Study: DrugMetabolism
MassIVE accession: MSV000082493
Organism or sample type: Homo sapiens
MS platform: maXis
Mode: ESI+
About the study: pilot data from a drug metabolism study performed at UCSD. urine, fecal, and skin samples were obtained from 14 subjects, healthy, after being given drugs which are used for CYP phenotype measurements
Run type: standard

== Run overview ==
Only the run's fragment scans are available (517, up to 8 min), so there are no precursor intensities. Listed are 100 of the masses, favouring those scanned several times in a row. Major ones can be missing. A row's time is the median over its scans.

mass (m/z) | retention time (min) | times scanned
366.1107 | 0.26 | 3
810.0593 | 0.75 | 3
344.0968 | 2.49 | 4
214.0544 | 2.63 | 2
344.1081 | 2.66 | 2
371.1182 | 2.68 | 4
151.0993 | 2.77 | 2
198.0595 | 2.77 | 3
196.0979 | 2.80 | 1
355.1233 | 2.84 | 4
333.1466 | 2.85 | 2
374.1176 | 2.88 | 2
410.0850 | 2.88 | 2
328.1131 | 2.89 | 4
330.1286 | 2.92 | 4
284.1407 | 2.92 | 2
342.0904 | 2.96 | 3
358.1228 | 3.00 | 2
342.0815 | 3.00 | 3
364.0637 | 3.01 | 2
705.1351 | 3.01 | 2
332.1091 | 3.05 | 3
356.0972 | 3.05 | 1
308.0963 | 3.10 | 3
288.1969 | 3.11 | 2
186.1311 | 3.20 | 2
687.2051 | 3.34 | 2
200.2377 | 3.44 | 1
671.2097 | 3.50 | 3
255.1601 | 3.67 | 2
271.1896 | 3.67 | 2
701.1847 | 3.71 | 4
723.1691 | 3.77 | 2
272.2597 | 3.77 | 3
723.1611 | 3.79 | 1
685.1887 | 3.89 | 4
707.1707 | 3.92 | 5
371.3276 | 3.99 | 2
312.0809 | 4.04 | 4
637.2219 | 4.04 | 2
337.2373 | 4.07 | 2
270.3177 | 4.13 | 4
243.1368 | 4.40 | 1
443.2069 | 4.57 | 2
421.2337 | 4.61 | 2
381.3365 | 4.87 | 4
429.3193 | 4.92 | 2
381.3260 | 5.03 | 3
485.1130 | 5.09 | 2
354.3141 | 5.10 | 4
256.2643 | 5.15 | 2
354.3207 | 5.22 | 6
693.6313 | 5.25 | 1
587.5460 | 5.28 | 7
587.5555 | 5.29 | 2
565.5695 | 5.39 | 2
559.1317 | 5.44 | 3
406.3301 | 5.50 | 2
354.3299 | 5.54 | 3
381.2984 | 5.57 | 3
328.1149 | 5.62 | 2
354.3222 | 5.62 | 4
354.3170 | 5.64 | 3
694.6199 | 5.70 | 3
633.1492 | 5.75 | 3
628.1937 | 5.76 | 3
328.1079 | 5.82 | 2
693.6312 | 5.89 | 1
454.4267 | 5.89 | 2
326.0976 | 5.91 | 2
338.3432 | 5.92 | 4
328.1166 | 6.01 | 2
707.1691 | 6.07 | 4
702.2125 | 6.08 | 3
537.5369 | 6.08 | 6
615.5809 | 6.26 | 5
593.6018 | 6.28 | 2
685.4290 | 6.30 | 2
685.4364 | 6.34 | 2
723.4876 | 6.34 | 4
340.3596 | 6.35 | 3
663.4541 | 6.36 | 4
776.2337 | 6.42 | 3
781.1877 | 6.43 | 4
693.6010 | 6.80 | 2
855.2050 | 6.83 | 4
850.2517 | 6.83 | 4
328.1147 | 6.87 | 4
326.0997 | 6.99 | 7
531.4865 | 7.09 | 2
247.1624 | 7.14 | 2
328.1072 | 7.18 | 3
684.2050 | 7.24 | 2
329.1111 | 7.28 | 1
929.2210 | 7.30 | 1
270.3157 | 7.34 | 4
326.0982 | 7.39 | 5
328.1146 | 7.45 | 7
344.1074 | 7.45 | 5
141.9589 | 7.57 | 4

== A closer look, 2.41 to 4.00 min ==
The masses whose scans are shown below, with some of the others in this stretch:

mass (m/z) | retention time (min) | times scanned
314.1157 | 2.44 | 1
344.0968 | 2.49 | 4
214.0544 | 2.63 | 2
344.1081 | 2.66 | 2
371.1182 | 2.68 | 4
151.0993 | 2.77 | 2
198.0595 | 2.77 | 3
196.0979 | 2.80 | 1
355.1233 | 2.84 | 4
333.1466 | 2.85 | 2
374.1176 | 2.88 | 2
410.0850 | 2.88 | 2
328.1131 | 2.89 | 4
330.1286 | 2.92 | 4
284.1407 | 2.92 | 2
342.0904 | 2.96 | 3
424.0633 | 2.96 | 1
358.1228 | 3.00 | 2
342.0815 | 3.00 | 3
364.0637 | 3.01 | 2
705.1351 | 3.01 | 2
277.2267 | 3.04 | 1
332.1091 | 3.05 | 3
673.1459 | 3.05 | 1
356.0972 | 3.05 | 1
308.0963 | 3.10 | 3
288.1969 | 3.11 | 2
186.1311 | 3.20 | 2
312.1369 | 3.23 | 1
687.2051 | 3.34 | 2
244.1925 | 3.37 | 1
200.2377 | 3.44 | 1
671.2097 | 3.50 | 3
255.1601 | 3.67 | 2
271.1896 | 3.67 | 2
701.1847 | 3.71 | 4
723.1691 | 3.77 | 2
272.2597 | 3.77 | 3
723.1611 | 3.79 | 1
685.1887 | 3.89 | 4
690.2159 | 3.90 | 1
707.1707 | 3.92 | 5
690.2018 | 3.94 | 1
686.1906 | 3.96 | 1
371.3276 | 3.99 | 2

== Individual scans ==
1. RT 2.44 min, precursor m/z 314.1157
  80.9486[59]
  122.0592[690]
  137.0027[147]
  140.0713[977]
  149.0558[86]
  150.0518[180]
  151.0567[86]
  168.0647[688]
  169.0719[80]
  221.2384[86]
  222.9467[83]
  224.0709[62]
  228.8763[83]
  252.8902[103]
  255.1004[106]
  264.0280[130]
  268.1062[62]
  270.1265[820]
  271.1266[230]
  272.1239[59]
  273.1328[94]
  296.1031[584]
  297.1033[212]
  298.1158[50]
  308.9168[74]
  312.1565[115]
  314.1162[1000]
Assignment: Mass differences fit H2O to 296.1031, CO2 to 270.1265. Formula candidates: C14H21NO5P+, score 0.73; C13H20N3O4S+, score 0.27. The first would be C14H20NO5P as [M+H]+. If C14H21NO5P+: fragments: 296.1031 C14H19NO4P+, 270.1265 C13H21NO3P+, 268.1062 C13H19NO3P+, 224.0709 C14H10NO2+, 140.0713 C7H10NO2+, 122.0592 C7H8NO+. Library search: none.

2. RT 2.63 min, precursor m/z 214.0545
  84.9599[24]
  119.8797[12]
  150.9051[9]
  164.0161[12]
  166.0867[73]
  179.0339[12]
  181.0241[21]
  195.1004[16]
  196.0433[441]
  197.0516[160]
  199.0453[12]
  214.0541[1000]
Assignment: Ion C9H12NO3S+, likely [M+H]+ of C9H11NO3S; structure open. A better scan would help confirm this. Confidence 0.83.
Annotated peaks:
166.0867 C9H12NO2+ (loss of OS)
196.0433 C9H10NO2S+ (loss of H2O)
214.0541 C9H12NO3S+ precursor
Possible structures for C9H11NO3S [M+H]+ (probability):
16% COc1cc2c(cc1OC)S(=O)CN2 (in silico)
84% not listed

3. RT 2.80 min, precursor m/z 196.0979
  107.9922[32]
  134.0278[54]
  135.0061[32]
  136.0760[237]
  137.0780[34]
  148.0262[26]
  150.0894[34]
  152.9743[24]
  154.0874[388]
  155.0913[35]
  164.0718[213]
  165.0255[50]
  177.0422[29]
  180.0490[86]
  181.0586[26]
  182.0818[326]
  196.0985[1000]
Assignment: Mass differences fit CH4O to 164.0718, C2H2O to 154.0874, C2H4O2 to 136.0760. Formula: undetermined. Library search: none.

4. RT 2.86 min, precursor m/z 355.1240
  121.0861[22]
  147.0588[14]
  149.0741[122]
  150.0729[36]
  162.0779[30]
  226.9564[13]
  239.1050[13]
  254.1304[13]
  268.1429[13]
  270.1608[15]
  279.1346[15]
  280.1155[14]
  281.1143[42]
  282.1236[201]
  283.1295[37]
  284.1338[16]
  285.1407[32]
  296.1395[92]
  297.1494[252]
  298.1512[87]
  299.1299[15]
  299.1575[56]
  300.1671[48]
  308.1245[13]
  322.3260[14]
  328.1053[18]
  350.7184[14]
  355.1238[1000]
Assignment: Formula candidates: C16H24N2O3PS+, score 0.08. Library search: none.

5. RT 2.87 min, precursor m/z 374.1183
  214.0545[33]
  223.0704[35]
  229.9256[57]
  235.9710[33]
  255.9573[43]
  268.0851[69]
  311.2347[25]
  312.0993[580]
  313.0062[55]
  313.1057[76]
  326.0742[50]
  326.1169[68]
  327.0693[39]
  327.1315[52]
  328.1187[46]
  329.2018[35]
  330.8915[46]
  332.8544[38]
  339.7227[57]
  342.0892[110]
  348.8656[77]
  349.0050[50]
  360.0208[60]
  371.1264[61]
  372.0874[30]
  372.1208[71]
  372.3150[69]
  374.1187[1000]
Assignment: Mass differences fit CH4O to 342.0892. Formula candidates: C26H16NO2+, score 0.26. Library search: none.

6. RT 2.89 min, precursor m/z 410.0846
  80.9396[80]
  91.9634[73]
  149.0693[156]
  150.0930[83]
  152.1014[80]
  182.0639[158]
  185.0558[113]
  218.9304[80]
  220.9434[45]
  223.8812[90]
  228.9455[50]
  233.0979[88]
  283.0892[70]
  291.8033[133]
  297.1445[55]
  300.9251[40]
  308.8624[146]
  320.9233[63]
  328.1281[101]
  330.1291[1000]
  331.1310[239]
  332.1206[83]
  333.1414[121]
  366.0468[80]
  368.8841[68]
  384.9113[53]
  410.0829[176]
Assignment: Mass differences fit SO3 to 330.1291. Formula candidates: C17H20N3O5S2+, score 0.11. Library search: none.

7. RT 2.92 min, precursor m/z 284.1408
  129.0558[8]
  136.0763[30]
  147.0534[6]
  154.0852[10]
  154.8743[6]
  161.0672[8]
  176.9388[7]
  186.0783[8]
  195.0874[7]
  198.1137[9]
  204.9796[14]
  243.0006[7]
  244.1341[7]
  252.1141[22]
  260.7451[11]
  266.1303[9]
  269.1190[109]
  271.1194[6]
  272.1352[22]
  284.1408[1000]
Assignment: Mass differences fit CH4O to 252.1141. Formula candidates: C15H23ClNO2+, score 0.08. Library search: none.

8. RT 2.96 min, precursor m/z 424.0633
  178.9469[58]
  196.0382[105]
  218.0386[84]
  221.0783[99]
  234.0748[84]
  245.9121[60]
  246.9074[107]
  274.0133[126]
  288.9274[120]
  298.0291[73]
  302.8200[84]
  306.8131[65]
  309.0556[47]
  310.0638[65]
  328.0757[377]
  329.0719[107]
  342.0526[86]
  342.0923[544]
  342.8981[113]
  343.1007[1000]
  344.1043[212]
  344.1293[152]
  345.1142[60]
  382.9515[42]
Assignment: Formula candidates: C25H14NO4S+, score 0.10. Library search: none.

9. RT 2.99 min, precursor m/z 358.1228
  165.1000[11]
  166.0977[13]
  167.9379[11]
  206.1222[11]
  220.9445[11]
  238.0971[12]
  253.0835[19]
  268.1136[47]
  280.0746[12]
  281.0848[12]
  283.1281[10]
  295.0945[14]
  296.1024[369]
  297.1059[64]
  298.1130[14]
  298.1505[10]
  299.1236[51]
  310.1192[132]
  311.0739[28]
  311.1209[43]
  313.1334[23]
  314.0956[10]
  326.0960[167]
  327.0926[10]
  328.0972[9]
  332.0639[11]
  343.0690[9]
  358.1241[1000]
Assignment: Mass differences fit CH4O to 326.0960, CH4S to 310.1192. Formula candidates: C18H20N3O3S+, score 0.46. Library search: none.

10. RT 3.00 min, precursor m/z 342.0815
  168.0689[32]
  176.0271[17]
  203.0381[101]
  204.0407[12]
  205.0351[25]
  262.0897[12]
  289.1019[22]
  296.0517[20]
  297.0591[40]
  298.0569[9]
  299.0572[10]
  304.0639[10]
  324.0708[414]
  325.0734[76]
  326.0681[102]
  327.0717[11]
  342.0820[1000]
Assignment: Putatively alpha-Hydroxymidazolam (C18H13ClFN3O, [M+H]+): OCc1ncc2n1-c1ccc(Cl)cc1C(c1ccccc1F)=NC2.
Annotated peaks:
297.0591 C17H11ClFN2+ (loss of CH3NO)
324.0708 C18H12ClFN3+ (loss of H2O)
342.0820 C18H14ClFN3O+ precursor

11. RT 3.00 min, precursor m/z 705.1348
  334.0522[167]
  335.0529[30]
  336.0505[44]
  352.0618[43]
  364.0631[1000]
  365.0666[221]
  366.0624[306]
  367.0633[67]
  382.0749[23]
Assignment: Comes out with scan 10, and together they fit one molecule, C18H13ClFN3O, as [M+H]+ there and [2M+Na]+ here. Likely alpha-Hydroxymidazolam, OCc1ncc2n1-c1ccc(Cl)cc1C(c1ccccc1F)=NC2 (C18H13ClFN3O, [2M+Na]+). Confidence 0.85. Likely class: Benzodiazepines. This ion alone may not settle the call.

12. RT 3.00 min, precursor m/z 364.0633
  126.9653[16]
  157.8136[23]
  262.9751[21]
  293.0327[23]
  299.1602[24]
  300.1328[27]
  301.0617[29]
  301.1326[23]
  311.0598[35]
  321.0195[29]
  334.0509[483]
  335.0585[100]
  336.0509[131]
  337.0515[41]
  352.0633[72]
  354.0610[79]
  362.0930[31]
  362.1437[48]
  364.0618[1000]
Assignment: Appears at about the same time as scan 10, and together they fit one molecule, C18H13ClFN3O, as [M+H]+ there and [M+Na]+ here. Tentatively alpha-Hydroxymidazolam, OCc1ncc2n1-c1ccc(Cl)cc1C(c1ccccc1F)=NC2 (C18H13ClFN3O, [M+Na]+). This ion alone may not settle the call. Confidence 0.59.
Annotated peaks:
321.0195 C16H8ClFN2NaO+ (loss of C2H5N)
334.0509 C17H11ClFN3Na+ (loss of CH2O)
364.0618 C18H13ClFN3NaO+ precursor

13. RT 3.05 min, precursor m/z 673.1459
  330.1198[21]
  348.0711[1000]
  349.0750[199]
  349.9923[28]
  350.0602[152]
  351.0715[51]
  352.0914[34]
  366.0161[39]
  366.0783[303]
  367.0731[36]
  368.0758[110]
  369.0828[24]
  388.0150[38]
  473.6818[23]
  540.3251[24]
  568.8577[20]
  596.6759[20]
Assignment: Likely Midazolam, Cc1ncc2n1-c1ccc(Cl)cc1C(c1ccccc1F)=NC2 (C18H13ClFN3, [2M+Na]+). Confidence 0.87. Likely class: Benzodiazepines. This ion alone may not settle the call.

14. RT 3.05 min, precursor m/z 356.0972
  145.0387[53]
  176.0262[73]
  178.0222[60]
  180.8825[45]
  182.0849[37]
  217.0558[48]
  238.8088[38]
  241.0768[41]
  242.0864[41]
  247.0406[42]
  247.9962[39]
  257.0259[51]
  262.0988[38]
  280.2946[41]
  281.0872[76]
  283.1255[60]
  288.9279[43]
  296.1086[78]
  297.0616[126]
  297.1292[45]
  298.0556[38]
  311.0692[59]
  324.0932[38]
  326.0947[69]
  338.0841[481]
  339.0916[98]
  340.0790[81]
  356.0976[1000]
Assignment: Ion C19H16ClFN3O+, likely [M+H]+ of C19H15ClFN3O; structure open. Confidence 0.80. Likely class: Benzodiazepines.
Annotated peaks:
145.0387 C8H5N2O+
247.0406 C13H9ClFN2+
257.0259 C14H7ClFN2+ (loss of C5H9NO)
283.1255 C17H16FN2O+ (loss of C2ClN)
298.0556 C16H10ClFN3+ (loss of C3H6O)
338.0841 C19H14ClFN3+ (loss of H2O)
356.0976 C19H16ClFN3O+ precursor
Possible structures for C19H15ClFN3O [M+H]+ (probability):
10% Cc1nc(CO)c2n1-c1ccc(Cl)cc1C(c1ccccc1F)=NC2
8% Cc1c(CO)nc2n1-c1ccc(Cl)cc1C(c1ccccc1F)=NC2
82% not listed

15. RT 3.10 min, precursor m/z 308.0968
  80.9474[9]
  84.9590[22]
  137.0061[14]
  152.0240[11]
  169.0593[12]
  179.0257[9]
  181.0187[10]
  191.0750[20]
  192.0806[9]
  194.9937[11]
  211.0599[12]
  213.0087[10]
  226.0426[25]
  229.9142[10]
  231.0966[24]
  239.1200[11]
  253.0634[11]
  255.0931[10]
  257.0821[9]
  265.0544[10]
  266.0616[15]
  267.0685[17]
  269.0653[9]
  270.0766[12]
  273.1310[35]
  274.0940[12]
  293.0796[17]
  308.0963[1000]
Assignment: Best ion formula, uncertain: C18H15ClN3+. A better scan would help confirm this.

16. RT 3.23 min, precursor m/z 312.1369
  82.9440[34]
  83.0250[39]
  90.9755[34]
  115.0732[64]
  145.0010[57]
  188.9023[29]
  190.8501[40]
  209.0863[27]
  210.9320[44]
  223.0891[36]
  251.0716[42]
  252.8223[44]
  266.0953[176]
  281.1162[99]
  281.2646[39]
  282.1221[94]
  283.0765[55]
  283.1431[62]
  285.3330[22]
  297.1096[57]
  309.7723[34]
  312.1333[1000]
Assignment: Mass differences fit C2H6O to 266.0953. Fragments with one fitting formula: 83.0250 C3H3N2O+. Formula candidates: C15H23NO4P+, score 0.15. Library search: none.

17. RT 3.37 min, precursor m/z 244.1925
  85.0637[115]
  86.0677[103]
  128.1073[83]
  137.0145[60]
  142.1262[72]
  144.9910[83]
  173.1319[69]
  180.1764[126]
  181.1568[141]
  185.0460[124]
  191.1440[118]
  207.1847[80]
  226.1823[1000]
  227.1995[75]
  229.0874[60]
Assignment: Best ion formula, uncertain: C13H26NO3+.

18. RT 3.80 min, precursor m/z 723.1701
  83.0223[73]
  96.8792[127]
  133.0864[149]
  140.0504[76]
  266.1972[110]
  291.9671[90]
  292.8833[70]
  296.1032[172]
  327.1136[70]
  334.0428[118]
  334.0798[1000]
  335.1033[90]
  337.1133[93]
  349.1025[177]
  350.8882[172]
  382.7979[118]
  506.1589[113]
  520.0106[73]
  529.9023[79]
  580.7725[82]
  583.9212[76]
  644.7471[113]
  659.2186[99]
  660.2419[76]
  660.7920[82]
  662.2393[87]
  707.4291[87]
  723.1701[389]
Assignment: Fragments with one fitting formula: 83.0223 C3H3N2O+. Formula candidates: C30H36NaO19+, score 0.09. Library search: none.

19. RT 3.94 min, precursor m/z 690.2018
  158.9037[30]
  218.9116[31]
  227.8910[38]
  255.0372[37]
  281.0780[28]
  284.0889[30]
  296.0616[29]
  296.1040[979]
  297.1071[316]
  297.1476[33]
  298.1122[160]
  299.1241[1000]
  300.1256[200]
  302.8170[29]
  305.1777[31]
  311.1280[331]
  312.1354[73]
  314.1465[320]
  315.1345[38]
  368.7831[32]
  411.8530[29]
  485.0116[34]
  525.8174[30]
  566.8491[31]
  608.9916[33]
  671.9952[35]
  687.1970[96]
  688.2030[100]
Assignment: Formula candidates: C32H36NO16+, score 0.34. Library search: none.

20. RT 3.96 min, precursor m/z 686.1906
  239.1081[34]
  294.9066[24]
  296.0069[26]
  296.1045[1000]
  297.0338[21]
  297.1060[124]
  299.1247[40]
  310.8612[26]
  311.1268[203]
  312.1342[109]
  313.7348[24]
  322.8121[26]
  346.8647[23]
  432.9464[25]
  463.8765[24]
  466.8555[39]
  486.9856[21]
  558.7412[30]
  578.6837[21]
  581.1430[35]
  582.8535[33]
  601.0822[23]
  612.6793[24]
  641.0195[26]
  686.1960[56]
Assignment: Formula candidates: C29H36NO18+, score 0.41. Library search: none.

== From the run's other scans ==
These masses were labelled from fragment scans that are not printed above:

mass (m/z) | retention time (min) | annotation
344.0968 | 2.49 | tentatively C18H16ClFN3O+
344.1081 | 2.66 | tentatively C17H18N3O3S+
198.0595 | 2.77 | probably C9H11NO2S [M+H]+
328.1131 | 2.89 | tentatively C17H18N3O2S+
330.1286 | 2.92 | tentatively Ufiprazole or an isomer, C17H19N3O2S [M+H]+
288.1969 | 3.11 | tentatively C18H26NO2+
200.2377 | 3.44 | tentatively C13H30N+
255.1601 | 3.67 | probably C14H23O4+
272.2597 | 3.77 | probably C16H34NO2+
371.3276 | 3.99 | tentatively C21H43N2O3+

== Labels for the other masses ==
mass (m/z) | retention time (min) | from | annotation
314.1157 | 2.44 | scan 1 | no label
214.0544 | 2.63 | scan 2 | probably C9H11NO3S [M+H]+
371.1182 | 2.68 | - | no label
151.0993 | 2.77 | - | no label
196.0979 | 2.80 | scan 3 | no label
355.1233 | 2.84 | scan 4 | no label
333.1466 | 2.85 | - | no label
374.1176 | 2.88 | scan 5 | no label
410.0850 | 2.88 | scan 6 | no label
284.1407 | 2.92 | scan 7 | no label
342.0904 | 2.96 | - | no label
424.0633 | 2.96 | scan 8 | no label
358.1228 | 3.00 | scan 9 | no label
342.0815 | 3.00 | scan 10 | putatively alpha-Hydroxymidazolam, C18H13ClFN3O [M+H]+
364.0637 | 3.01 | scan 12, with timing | probably [M+Na]+ of the molecule that gives 342.0815 (putatively alpha-Hydroxymidazolam)
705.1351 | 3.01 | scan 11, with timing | probably [2M+Na]+ of the molecule that gives 342.0815 (putatively alpha-Hydroxymidazolam)
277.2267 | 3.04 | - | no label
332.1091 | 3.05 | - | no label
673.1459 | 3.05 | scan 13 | likely Midazolam, C18H13ClFN3 [2M+Na]+
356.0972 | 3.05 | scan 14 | probably C19H15ClFN3O [M+H]+
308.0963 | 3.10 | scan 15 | tentatively C18H15ClN3+
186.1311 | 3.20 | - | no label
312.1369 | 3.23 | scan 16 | no label
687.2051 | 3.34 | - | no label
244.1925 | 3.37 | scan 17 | tentatively C13H26NO3+
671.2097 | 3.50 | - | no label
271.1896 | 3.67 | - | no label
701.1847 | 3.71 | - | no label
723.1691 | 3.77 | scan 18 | no label
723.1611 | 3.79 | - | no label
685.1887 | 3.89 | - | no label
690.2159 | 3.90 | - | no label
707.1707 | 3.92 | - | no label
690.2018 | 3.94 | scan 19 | no label
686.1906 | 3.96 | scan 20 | no label

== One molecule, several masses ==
- At 3.00 min, 3 masses probably come from one molecule, putatively alpha-Hydroxymidazolam (C18H13ClFN3O): 342.0815 [M+H]+, 364.0637 [M+Na]+ and 705.1351 [2M+Na]+.